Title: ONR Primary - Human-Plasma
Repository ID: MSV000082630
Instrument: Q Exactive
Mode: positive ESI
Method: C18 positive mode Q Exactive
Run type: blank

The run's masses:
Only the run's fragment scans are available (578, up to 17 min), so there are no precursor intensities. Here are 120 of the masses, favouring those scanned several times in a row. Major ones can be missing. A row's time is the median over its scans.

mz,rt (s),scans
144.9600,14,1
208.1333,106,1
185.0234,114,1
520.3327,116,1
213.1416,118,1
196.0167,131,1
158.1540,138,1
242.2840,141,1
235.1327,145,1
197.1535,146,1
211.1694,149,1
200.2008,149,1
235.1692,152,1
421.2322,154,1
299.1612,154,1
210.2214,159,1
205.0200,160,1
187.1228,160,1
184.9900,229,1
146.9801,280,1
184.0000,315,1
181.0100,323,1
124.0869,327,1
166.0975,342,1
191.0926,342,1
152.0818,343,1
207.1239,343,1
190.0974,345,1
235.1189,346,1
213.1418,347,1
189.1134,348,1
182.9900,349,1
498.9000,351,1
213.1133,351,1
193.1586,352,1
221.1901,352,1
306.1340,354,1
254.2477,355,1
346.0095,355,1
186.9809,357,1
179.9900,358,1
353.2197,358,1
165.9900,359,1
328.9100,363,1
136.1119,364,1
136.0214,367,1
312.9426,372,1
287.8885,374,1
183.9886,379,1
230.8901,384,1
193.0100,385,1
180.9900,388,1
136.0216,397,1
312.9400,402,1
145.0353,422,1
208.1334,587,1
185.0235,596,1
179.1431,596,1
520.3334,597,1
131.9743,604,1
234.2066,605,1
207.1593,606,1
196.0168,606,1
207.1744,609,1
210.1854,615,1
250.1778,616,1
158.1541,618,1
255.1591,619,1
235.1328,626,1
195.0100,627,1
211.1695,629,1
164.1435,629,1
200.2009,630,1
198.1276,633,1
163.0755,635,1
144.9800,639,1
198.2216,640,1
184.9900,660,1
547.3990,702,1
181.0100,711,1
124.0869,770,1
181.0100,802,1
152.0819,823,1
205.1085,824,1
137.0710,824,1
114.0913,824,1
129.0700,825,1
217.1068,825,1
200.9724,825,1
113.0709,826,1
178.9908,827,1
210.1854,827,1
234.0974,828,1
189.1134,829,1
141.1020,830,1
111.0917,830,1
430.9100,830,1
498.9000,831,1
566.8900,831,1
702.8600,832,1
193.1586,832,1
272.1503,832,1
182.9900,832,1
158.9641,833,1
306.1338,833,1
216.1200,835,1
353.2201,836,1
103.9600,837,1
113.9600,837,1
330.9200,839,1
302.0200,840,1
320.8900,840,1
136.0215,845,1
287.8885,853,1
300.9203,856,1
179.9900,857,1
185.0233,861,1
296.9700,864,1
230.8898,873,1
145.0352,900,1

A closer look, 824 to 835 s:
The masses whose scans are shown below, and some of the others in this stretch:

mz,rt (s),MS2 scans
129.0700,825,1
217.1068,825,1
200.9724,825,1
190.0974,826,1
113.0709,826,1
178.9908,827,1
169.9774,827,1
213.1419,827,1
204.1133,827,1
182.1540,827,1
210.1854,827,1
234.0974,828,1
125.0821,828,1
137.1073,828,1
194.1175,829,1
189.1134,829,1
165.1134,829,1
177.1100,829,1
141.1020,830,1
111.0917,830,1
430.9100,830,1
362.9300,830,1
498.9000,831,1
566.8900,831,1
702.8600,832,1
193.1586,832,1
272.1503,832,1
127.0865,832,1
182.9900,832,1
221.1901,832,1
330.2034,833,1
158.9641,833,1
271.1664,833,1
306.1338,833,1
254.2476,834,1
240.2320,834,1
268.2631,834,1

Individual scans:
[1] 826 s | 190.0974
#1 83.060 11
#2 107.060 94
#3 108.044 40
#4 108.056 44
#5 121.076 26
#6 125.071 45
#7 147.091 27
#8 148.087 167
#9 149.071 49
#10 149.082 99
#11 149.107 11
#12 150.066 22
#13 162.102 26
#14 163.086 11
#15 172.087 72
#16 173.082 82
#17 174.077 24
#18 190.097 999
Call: C10H12N3O+; most likely C10H11N3O as [M+H]+. No structure assigned.
Ranked candidates for C10H11N3O [M+H]+:
  Cc1cc(C)n2c(=O)cc(C)nc2n1 (in silico) (10%)
  none of these (90%)
Peak formulas, by exact mass:
  190.097 = C10H12N3O+ (precursor)
  172.087 = C10H10N3+ (loss of H2O)
  163.086 = C9H11N2O+ (loss of HCN)
  162.102 = C9H12N3+ (loss of CO)
  150.066 = C7H8N3O+ (loss of C3H4)
  149.071 = C8H9N2O+ (loss of C2H3N)
  148.087 = C8H10N3+ (loss of C2H2O)
  147.091 = C9H11N2+ (loss of HNCO)
  125.071 = C6H9N2O+ (loss of C4H3N)
  121.076 = C7H9N2+ (loss of C3H3NO)
  108.056 = C5H6N3+ (loss of C5H6O)
  108.044 = C6H6NO+ (loss of C4H6N2)
  107.060 = C6H7N2+ (loss of C4H5NO)
  83.060 = C4H7N2+

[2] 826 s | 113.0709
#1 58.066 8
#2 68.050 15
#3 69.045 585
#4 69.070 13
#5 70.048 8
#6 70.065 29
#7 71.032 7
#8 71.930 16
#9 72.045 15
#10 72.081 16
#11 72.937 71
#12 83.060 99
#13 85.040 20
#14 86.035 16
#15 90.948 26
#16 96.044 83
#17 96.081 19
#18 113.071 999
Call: [M+H]+ of C5H8N2O; a weak lead is OCCn1ccnc1 or something close to it.
Ranked candidates for C5H8N2O [M+H]+:
  OCCn1ccnc1 (37%)
  none of these (63%)
Peak formulas, by exact mass:
  113.071 = C5H9N2O+ (precursor)
  96.044 = C5H6NO+ (loss of NH3)
  83.060 = C4H7N2+ (loss of CH2O)
  70.065 = C4H8N+ (loss of HNCO)
  69.045 = C3H5N2+ (loss of C2H4O)

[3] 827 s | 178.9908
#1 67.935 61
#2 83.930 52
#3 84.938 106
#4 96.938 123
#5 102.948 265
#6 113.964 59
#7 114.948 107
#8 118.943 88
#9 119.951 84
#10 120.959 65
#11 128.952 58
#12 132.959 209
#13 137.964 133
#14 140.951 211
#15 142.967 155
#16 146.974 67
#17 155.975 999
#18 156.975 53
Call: Reads as inorganic or metal-containing ion.

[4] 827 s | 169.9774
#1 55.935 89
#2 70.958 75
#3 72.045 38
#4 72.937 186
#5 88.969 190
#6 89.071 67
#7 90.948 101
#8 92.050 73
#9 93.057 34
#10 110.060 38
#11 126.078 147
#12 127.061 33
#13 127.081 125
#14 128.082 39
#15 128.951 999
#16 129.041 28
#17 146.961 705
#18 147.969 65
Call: Reads as inorganic or metal-containing ion.

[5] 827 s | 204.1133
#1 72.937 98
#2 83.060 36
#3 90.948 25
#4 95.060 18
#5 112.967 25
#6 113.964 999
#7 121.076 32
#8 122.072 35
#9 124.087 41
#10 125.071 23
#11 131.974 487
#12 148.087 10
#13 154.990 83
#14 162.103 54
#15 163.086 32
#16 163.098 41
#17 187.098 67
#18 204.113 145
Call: Best ion formula, uncertain: C11H14N3O+. The call may need more than this one scan. Some main peaks are unassigned, so the spectrum may be mixed.

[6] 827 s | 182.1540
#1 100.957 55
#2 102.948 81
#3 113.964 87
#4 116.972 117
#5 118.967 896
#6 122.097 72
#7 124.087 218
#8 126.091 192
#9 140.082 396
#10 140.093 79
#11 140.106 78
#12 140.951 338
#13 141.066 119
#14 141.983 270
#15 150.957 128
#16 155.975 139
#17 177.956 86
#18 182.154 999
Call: Best ion formula, uncertain: C11H20NO+. The call may need more than this one scan. Some main peaks are unassigned, so the spectrum may be mixed.

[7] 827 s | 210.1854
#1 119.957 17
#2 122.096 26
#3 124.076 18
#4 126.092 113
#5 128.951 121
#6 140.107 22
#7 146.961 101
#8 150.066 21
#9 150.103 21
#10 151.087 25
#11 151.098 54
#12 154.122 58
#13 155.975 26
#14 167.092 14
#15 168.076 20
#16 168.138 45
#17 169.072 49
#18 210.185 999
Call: Best ion formula, uncertain: C13H24NO+.

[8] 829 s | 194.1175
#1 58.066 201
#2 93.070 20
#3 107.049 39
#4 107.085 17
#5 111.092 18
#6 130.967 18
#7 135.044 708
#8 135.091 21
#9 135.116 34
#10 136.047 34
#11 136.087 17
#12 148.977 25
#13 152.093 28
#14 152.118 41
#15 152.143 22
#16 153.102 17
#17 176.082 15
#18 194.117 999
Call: [M]+ of C11H16NO2; a weak lead is (4-carboxyphenyl)methyl-trimethylazanium, C[N+](C)(C)Cc1ccc(C(=O)O)cc1 or something close to it.
Ranked candidates for C11H16NO2 [M]+:
  (4-carboxyphenyl)methyl-trimethylazanium, C[N+](C)(C)Cc1ccc(C(=O)O)cc1 (34%)
  (3-carboxyphenyl)methyl-trimethylazanium, C[N+](C)(C)Cc1cccc(C(=O)O)c1 (6%)
  none of these (60%)
Peak formulas, by exact mass:
  194.117 = C11H16NO2+ (precursor)
  135.116 = C10H15+ (loss of CHNO2)
  135.044 = C8H7O2+ (loss of C3H9N)
  107.049 = C7H7O+ (loss of C4H9NO)
  58.066 = C3H8N+

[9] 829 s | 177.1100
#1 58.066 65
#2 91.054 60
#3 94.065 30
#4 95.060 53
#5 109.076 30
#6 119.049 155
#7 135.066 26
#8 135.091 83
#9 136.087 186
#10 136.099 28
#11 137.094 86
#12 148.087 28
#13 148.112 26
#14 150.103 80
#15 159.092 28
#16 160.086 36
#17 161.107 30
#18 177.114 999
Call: No confident formula. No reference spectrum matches.

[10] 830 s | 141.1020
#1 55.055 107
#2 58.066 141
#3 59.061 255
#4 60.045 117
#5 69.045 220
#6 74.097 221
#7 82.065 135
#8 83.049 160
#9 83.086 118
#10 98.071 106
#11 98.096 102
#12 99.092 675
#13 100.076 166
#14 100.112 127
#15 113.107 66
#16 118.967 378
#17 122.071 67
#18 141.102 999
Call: C7H13N2O+; most likely C7H12N2O as [M+H]+. No structure assigned.
Peak formulas, by exact mass:
  141.102 = C7H13N2O+ (precursor)
  113.107 = C6H13N2+ (loss of CO)
  100.076 = C5H10NO+ (loss of C2H3N)
  99.092 = C5H11N2+ (loss of C2H2O)
  98.096 = C6H12N+ (loss of HNCO)
  83.086 = C6H11+ (loss of CH2N2O)
  83.049 = C5H7O+ (loss of C2H6N2)
  82.065 = C5H8N+ (loss of C2H5NO)
  74.097 = C4H12N+ (loss of C3HNO)
  69.045 = C3H5N2+ (loss of C4H8O)
  60.045 = C2H6NO+ (loss of C5H7N)
  59.061 = C2H7N2+ (loss of C5H6O)
  58.066 = C3H8N+ (loss of C4H5NO)
  55.055 = C4H7+ (loss of C3H6N2O)

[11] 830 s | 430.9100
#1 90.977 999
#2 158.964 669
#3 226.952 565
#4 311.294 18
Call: Reads as salt cluster ion.

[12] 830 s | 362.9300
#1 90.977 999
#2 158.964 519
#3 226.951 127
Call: Reads as salt cluster ion.

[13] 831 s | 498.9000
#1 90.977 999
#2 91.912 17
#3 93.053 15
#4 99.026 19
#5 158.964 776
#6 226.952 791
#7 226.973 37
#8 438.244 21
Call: Reads as salt cluster ion.

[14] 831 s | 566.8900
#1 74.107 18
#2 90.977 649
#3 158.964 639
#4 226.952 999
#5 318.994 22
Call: Reads as salt cluster ion.

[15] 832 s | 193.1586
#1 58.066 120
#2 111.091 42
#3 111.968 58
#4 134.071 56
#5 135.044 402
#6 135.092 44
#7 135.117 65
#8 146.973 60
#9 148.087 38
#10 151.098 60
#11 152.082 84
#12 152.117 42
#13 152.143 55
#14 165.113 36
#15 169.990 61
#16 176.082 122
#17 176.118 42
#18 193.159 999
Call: Best ion formula, uncertain: C13H21O+. The call may need more than this one scan.

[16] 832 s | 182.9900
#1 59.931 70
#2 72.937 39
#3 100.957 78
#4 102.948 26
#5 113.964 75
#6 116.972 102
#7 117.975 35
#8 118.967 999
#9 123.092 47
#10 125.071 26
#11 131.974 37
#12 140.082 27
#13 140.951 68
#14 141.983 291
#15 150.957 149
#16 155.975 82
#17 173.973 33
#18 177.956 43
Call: Reads as inorganic or metal-containing ion.

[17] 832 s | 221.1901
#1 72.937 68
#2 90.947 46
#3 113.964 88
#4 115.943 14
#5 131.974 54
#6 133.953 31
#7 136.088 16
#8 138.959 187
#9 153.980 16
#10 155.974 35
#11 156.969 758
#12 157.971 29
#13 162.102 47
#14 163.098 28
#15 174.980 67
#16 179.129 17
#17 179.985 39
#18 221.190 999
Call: Reads as inorganic or metal-containing ion.

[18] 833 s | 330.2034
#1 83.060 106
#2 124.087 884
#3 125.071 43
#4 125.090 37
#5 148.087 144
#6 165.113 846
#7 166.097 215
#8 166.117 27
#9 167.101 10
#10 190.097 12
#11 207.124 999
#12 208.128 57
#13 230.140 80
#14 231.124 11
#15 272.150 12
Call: No confident formula. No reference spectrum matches.

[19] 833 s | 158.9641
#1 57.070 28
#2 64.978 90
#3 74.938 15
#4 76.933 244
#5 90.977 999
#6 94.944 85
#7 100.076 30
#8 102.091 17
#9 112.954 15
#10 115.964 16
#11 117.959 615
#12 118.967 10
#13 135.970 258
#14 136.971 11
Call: Reads as salt cluster ion.

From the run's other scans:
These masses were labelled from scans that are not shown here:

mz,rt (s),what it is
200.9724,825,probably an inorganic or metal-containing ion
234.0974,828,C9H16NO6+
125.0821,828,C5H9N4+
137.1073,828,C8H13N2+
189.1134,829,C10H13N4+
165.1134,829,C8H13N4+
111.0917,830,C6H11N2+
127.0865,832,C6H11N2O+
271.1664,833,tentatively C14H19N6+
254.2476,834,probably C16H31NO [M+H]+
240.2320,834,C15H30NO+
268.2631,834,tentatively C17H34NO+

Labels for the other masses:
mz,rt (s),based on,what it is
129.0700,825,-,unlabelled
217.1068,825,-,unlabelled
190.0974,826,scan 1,probably C10H11N3O [M+H]+
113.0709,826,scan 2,"tentatively OCCn1ccnc1 or an isomer, C5H8N2O [M+H]+"
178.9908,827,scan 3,probably an inorganic or metal-containing ion
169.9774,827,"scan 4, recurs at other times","probably an inorganic or metal-containing ion (perhaps background, or a peak's tail)"
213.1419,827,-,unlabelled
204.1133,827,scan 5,tentatively C11H14N3O+ (the spectrum may be mixed)
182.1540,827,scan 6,tentatively C11H20NO+ (the spectrum may be mixed)
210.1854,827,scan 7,tentatively C13H24NO+
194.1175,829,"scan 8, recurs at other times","tentatively (4-carboxyphenyl)methyl-trimethylazanium or an isomer, C11H16NO2 [M]+, usually a lab contaminant (perhaps background, or a peak's tail)"
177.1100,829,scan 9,unlabelled
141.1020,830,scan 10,probably C7H12N2O [M+H]+
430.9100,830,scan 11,probably a salt cluster ion
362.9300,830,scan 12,probably a salt cluster ion
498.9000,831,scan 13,probably a salt cluster ion
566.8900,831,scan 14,probably a salt cluster ion
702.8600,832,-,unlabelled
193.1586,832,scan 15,tentatively C13H21O+
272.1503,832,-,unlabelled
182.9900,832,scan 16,probably an inorganic or metal-containing ion
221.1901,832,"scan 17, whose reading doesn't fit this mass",unlabelled
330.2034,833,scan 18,unlabelled
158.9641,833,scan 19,probably a salt cluster ion
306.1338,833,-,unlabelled